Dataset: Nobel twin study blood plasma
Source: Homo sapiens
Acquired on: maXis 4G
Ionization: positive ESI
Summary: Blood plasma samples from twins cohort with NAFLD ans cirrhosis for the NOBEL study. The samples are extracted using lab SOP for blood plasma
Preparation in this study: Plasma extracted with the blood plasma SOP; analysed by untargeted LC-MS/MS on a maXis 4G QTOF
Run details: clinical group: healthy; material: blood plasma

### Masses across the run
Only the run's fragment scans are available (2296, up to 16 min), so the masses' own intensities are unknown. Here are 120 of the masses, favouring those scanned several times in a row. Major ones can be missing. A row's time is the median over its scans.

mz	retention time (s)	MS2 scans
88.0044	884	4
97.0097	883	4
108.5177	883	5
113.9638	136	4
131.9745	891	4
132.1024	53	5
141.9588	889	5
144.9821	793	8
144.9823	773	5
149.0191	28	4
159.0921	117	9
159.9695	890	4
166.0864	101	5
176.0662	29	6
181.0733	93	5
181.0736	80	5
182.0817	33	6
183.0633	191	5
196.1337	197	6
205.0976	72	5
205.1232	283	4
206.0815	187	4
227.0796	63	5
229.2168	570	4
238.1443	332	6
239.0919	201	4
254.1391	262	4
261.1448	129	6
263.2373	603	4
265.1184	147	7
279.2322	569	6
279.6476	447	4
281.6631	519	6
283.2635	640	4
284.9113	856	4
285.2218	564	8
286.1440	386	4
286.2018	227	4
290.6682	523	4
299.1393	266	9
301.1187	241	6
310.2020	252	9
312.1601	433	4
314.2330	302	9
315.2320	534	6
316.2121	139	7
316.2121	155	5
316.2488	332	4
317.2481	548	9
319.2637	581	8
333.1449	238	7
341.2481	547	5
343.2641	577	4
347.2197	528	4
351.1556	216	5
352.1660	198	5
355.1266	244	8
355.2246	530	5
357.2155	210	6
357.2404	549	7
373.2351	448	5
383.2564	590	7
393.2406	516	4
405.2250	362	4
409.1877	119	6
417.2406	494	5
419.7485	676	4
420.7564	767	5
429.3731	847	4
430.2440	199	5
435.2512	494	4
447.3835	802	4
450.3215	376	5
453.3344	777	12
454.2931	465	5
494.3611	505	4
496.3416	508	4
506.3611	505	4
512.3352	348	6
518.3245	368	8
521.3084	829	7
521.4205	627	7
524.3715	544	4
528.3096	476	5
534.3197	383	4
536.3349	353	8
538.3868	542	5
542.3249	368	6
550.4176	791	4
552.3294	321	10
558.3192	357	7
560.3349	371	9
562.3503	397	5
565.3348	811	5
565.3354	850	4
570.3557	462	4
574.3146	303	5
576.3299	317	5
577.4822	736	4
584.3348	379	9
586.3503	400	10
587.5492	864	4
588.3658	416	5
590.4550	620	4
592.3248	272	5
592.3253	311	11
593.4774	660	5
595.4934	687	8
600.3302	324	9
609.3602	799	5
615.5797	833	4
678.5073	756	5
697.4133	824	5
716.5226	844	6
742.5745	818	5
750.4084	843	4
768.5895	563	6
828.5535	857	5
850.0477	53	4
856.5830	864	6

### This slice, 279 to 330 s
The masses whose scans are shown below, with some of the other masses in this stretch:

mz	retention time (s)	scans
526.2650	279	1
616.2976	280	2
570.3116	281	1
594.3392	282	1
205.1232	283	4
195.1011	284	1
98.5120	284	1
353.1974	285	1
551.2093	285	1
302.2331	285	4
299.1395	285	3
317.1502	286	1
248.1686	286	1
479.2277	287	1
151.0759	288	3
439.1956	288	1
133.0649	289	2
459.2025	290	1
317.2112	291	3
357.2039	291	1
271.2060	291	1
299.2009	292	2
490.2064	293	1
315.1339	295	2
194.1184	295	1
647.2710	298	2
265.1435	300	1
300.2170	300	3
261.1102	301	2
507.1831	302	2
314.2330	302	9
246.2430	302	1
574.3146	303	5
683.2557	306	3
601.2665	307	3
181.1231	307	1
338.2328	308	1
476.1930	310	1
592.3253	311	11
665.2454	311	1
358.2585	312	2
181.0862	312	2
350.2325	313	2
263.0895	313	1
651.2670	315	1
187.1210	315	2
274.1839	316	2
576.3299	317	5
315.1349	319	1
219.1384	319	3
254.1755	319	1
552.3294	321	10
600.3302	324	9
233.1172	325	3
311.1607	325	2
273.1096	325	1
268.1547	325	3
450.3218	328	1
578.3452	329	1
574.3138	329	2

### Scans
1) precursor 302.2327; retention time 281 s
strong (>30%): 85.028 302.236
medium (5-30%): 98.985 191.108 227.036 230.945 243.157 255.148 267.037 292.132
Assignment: By mass alone: 85.028 C4H5O2+.

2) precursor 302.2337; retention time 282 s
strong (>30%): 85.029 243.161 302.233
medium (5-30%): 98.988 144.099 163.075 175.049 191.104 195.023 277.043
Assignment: Best ion formula, uncertain: C16H32NO4+. Estimated probability 0.58.
Annotated peaks: 302.233 precursor; 163.075 C10H11O2+; 85.029 C4H5O2+

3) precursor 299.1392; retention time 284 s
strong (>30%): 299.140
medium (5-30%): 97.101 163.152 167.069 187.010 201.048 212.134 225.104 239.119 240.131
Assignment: Best ion formula, uncertain: C17H19N2O3+.

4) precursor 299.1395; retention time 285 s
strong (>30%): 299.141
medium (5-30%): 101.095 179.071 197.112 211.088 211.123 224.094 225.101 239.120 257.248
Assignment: Ion C17H19N2O3+, likely [M+H]+ of C17H18N2O3; structure open.

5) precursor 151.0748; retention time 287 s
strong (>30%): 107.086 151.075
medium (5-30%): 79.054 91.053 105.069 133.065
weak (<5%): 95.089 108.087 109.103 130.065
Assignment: Ion C9H11O2+, likely [M+H]+ of C9H10O2; structure open. A better scan would help confirm this. Estimated probability 0.80.
Chance of each structure for C9H10O2 [M+H]+: 3,4-Dimethylbenzoic acid, Cc1ccc(C(=O)O)cc1C (0.08); 3,5-dimethylbenzoic acid, Cc1cc(C)cc(C(=O)O)c1 (0.04); something else (0.88)
Annotated peaks: 151.075 precursor; 133.065 C9H9O+ (loss of H2O); 107.086 C8H11+ (loss of CO2); 105.069 C8H9+ (loss of CH2O2); 91.053 C7H7+ (loss of C2H4O2); 79.054 C6H7+ (loss of C3H4O2)

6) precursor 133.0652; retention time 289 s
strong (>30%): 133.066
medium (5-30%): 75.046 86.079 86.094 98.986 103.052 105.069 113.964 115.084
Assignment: The ion is C9H9O+. A better scan would help confirm this.

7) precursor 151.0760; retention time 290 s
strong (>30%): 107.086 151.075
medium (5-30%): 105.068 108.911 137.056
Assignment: Ion C9H11O2+, likely [M+H]+ of C9H10O2; structure open. Estimated probability 0.82.
Chance of each structure for C9H10O2 [M+H]+: Hydrocinnamic acid, O=C(O)CCc1ccccc1 (0.48); 3,5-dimethylbenzoic acid, Cc1cc(C)cc(C(=O)O)c1 (0.05); something else (0.47)
Annotated peaks: 151.075 precursor; 107.086 C8H11+ (loss of CO2)

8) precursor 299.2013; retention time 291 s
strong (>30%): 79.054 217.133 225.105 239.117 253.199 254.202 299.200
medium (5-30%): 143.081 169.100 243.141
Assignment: Best ion formula, uncertain: C20H27O2+.

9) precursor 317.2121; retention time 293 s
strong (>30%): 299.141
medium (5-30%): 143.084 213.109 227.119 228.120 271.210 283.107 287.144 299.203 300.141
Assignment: The ion is C20H29O3+. A better scan would help confirm this. Some main peaks are unassigned, so the spectrum may be mixed.

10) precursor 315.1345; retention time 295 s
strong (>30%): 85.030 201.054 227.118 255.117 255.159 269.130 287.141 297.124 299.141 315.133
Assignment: Best ion formula, uncertain: C17H19N2O4+.

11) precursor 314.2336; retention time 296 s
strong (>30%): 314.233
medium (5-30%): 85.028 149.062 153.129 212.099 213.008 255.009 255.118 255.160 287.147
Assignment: Best ion formula, uncertain: C17H32NO4+.

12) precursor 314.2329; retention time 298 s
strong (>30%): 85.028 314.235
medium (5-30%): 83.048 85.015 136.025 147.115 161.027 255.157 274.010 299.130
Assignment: By mass alone: 85.028 C4H5O2+.

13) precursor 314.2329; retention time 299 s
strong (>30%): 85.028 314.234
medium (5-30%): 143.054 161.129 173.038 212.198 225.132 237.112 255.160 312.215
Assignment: Best ion formula, uncertain: C17H32NO4+.

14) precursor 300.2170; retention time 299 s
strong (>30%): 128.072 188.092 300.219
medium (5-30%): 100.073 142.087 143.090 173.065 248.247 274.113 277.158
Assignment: By mass alone: 142.087 C7H12NO2+.

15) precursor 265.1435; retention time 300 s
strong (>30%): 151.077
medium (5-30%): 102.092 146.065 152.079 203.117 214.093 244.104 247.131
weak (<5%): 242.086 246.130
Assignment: Ion C15H21O4+, likely [M+H]+ of C15H20O4; structure open. Estimated probability 0.92.
Annotated peaks: 151.077 C9H11O2+ (loss of C6H10O2)

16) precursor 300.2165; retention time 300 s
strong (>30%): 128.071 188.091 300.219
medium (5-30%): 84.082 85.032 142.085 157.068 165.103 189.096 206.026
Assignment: By mass alone: 128.071 C6H10NO2+.

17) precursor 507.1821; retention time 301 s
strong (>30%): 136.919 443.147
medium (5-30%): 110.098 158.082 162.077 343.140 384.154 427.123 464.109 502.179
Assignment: By mass alone: 158.082 C7H12NO3+.

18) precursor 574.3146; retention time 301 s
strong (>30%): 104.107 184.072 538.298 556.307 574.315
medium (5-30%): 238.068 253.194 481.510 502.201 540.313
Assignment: Best ion formula, uncertain: C28H49NO9P+.

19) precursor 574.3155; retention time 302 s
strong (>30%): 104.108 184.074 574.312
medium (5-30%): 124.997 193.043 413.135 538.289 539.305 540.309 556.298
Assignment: Best ion formula, uncertain: C28H49NO9P+. Estimated probability 0.79.
Annotated peaks: 574.312 precursor; 184.074 C5H15NO4P+; 104.108 C5H14NO+

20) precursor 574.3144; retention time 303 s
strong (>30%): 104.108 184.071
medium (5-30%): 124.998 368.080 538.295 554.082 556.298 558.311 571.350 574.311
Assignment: Best ion formula, uncertain: C28H49NO9P+.

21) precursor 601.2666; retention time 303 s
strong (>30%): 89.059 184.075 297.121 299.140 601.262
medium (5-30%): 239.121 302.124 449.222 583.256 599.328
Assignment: Mass differences fit H2O to 583.256.

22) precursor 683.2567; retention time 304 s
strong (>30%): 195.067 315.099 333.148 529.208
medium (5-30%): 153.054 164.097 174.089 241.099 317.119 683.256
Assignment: No annotation.

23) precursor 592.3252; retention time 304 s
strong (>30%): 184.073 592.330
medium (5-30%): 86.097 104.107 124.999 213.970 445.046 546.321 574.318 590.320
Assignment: Ion C28H51NO10P+, likely [M+H]+ of C28H50NO10P; structure open. Estimated probability 0.77.
Chance of each structure for C28H50NO10P [M+H]+: 2-(prostaglandin H2)-glycero-3-phosphocholine, CCCCCC(O)C=CC1C2CC(OO2)C1CC=CCCCC(=O)OC(CO)COP(=O)([O-])OCC[N+](C)(C)C (0.39); 2-(prostaglandin E2)-glycero-3-phosphocholine, CCCCCC(O)C=CC1C(O)CC(=O)C1CC=CCCCC(=O)OC(CO)COP(=O)([O-])OCC[N+](C)(C)C (0.35); something else (0.26)
Annotated peaks: 592.330 precursor; 546.321 C27H49NO8P+ (loss of CH2O2); 184.073 C5H15NO4P+; 104.107 C5H14NO+; 86.097 C5H12N+

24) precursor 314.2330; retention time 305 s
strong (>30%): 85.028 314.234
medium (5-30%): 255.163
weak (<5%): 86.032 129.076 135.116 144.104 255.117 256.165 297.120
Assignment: The ion is C17H32NO4+. A better scan would help confirm this. Estimated probability 0.98.
Annotated peaks: 314.234 precursor; 135.116 C10H15+ (loss of C7H17NO4); 85.028 C4H5O2+

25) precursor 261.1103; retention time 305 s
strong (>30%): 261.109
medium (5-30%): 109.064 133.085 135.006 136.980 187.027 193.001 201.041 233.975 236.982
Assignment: Best ion formula, uncertain: C13H18NaO4+. A better scan would help confirm this.

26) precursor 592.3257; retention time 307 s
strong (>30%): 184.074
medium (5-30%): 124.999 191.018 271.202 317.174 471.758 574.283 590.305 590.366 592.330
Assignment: Ion C28H51NO10P+, likely [M+H]+ of C28H50NO10P; structure open. Estimated probability 0.74.
Chance of each structure for C28H50NO10P [M+H]+: 2-(prostaglandin H2)-glycero-3-phosphocholine, CCCCCC(O)C=CC1C2CC(OO2)C1CC=CCCCC(=O)OC(CO)COP(=O)([O-])OCC[N+](C)(C)C (0.39); 2-(prostaglandin E2)-glycero-3-phosphocholine, CCCCCC(O)C=CC1C(O)CC(=O)C1CC=CCCCC(=O)OC(CO)COP(=O)([O-])OCC[N+](C)(C)C (0.32); something else (0.29)
Annotated peaks: 592.330 precursor; 191.018 C6H7O7+; 184.074 C5H15NO4P+; 124.999 C2H6O4P+

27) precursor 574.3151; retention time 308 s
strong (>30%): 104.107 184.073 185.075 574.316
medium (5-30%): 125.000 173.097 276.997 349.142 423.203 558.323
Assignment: Best ion formula, uncertain: C28H49NO9P+. Estimated probability 0.80.
Chance of each structure for C28H50NO10P [M+H-H2O]+: 2-(prostaglandin E2)-glycero-3-phosphocholine, CCCCCC(O)C=CC1C(O)CC(=O)C1CC=CCCCC(=O)OC(CO)COP(=O)([O-])OCC[N+](C)(C)C (0.10); 2-(prostaglandin H2)-glycero-3-phosphocholine, CCCCCC(O)C=CC1C2CC(OO2)C1CC=CCCCC(=O)OC(CO)COP(=O)([O-])OCC[N+](C)(C)C (0.09); something else (0.81)
Annotated peaks: 574.316 precursor; 349.142 C15H26O7P+; 184.073 C5H15NO4P+; 173.097 C12H13O+; 125.000 C2H6O4P+; 104.107 C5H14NO+

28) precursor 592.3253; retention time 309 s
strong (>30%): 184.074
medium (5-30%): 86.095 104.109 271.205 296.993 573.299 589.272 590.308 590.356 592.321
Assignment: Best ion formula, uncertain: C28H51NO10P+. Estimated probability 0.80.
Chance of each structure for C28H50NO10P [M+H]+: 2-(prostaglandin H2)-glycero-3-phosphocholine, CCCCCC(O)C=CC1C2CC(OO2)C1CC=CCCCC(=O)OC(CO)COP(=O)([O-])OCC[N+](C)(C)C (0.39); 2-(prostaglandin E2)-glycero-3-phosphocholine, CCCCCC(O)C=CC1C(O)CC(=O)C1CC=CCCCC(=O)OC(CO)COP(=O)([O-])OCC[N+](C)(C)C (0.31); something else (0.30)
Annotated peaks: 592.321 precursor; 271.205 C19H27O+; 184.074 C5H15NO4P+

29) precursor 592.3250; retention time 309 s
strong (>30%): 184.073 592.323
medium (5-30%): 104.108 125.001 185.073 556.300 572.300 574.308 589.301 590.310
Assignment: Ion C28H51NO10P+, likely [M+H]+ of C28H50NO10P; structure open. Estimated probability 0.78. Likely class: Fatty Acyls.
Chance of each structure for C28H50NO10P [M+H]+: 2-(prostaglandin H2)-glycero-3-phosphocholine, CCCCCC(O)C=CC1C2CC(OO2)C1CC=CCCCC(=O)OC(CO)COP(=O)([O-])OCC[N+](C)(C)C (0.39); 2-(prostaglandin E2)-glycero-3-phosphocholine, CCCCCC(O)C=CC1C(O)CC(=O)C1CC=CCCCC(=O)OC(CO)COP(=O)([O-])OCC[N+](C)(C)C (0.35); something else (0.26)
Annotated peaks: 592.323 precursor; 184.073 C5H15NO4P+; 125.001 C2H6O4P+; 104.108 C5H14NO+

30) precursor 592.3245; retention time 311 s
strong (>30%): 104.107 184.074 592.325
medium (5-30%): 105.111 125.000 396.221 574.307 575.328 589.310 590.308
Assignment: Ion C28H51NO10P+, likely [M+H]+ of C28H50NO10P; structure open. Estimated probability 0.79.
Chance of each structure for C28H50NO10P [M+H]+: 2-(prostaglandin H2)-glycero-3-phosphocholine, CCCCCC(O)C=CC1C2CC(OO2)C1CC=CCCCC(=O)OC(CO)COP(=O)([O-])OCC[N+](C)(C)C (0.39); 2-(prostaglandin E2)-glycero-3-phosphocholine, CCCCCC(O)C=CC1C(O)CC(=O)C1CC=CCCCC(=O)OC(CO)COP(=O)([O-])OCC[N+](C)(C)C (0.32); something else (0.29)
Annotated peaks: 592.325 precursor; 184.074 C5H15NO4P+; 125.000 C2H6O4P+; 104.107 C5H14NO+

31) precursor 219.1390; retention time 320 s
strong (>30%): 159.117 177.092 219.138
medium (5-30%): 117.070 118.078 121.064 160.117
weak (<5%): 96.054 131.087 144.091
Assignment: Mass differences fit C3H6 to 177.092, C2H4O2 to 159.117. Formula candidates: C14H19O2+, score 0.51. If C14H19O2+: fragments: 177.092 C11H13O2+, 159.117 C12H15+, 121.064 C8H9O+, 117.070 C9H9+.

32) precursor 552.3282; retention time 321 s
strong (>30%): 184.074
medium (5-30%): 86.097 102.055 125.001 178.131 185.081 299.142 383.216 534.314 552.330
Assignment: The ion is C26H51NO9P+. A better scan would help confirm this. Estimated probability 0.93.
Annotated peaks: 552.330 precursor; 185.081 C9H13O4+; 184.074 C5H15NO4P+; 125.001 C2H6O4P+; 102.055 C4H8NO2+; 86.097 C5H12N+

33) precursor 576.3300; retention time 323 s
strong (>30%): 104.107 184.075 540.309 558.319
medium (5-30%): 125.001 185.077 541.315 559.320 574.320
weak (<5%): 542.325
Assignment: The ion is C28H51NO9P+. Estimated probability 0.97.
Annotated peaks: 558.319 C28H49NO8P+ (loss of H2O); 541.315 C28H48NO7P+•; 540.309 C28H47NO7P+ (loss of 2 H2O); 125.001 C2H6O4P+; 104.107 C5H14NO+

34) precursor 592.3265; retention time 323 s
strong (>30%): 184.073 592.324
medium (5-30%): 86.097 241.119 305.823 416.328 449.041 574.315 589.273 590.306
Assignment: Best ion formula, uncertain: C28H51NO10P+.

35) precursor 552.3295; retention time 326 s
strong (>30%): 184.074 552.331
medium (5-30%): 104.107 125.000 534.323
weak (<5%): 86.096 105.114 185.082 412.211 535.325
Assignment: Tentatively the lipid LPC 18:2;O2 (C26H50NO9P, [M+H]+). Estimated probability 0.72.
Annotated peaks: 552.331 precursor; 412.211 C17H35NO8P+ (loss of C9H16O); 184.074 C5H15NO4P+; 125.000 C2H6O4P+; 104.107 C5H14NO+; 86.096 C5H12N+

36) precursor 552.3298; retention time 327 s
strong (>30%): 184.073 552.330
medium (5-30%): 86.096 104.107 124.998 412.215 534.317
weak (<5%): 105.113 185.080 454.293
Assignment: Tentatively the lipid LPC 18:2;O2 (C26H50NO9P, [M+H]+). Estimated probability 0.71.
Annotated peaks: 552.330 precursor; 534.317 C26H49NO8P+ (loss of H2O); 454.293 C21H45NO7P+ (loss of C5H6O2); 184.073 C5H15NO4P+; 104.107 C5H14NO+; 86.096 C5H12N+

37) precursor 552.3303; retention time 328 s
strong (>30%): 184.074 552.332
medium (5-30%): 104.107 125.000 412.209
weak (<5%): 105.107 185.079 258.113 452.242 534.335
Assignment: Tentatively the lipid LPC 18:2;O2 (C26H50NO9P, [M+H]+). Estimated probability 0.69.
Annotated peaks: 552.332 precursor; 452.242 C20H39NO8P+ (loss of C6H12O); 412.209 C17H35NO8P+ (loss of C9H16O); 258.113 C15H16NO3+; 184.074 C5H15NO4P+; 125.000 C2H6O4P+; 104.107 C5H14NO+

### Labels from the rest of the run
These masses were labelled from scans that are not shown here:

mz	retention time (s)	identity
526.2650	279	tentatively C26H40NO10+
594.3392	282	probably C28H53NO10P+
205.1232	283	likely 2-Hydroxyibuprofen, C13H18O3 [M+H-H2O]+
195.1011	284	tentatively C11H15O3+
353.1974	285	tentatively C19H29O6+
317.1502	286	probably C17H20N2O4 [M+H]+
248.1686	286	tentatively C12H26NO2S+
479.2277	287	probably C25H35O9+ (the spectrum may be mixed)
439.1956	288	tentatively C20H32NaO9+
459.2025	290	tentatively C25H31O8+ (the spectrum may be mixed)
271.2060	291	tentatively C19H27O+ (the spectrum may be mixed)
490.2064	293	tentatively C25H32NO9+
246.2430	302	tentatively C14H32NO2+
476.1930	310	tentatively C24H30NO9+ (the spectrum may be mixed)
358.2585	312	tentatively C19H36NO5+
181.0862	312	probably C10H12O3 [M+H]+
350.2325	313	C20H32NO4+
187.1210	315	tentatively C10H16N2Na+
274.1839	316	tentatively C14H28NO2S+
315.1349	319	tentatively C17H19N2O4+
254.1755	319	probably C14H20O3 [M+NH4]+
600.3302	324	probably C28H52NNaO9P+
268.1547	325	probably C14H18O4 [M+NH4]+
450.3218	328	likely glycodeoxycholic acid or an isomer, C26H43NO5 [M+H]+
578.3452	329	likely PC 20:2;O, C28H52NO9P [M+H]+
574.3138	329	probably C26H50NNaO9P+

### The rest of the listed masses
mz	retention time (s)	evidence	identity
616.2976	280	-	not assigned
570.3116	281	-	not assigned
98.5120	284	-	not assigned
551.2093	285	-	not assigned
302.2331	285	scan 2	tentatively C16H32NO4+
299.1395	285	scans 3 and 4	probably C17H18N2O3 [M+H]+
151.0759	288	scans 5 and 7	probably C9H10O2 [M+H]+
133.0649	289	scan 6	probably C9H9O+
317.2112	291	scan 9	probably C20H29O3+ (the spectrum may be mixed)
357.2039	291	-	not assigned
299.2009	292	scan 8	tentatively C20H27O2+
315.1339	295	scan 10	tentatively C17H19N2O4+
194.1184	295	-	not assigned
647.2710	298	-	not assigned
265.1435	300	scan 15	probably C15H20O4 [M+H]+
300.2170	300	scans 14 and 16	not assigned
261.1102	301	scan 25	tentatively C13H18NaO4+
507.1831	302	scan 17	not assigned
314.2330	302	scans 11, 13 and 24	tentatively C17H32NO4+
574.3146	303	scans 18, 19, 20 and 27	tentatively C28H49NO9P+
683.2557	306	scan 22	not assigned
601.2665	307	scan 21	not assigned
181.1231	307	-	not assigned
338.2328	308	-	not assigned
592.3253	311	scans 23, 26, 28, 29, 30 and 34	probably C28H50NO10P [M+H]+
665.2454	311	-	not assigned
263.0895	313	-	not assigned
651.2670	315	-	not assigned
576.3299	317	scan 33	C28H51NO9P+
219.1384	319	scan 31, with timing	probably [M+H-H2O]+ of the molecule that gives 254.1755 (C14H20O3)
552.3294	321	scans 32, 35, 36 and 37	tentatively LPC 18:2;O2, C26H50NO9P [M+H]+
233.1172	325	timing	probably [M+H-H2O]+ of the molecule that gives 268.1547 (C14H18O4)
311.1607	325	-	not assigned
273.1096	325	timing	probably [M+Na]+ of the molecule that gives 268.1547 (C14H18O4)

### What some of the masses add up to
- At 319 s, 2 masses probably come from one molecule, C14H20O3: 254.1755 [M+NH4]+ and 219.1384 [M+H-H2O]+.
- At 325 s, 3 masses probably come from one molecule, C14H18O4: 268.1547 [M+NH4]+, 273.1096 [M+Na]+ and 233.1172 [M+H-H2O]+.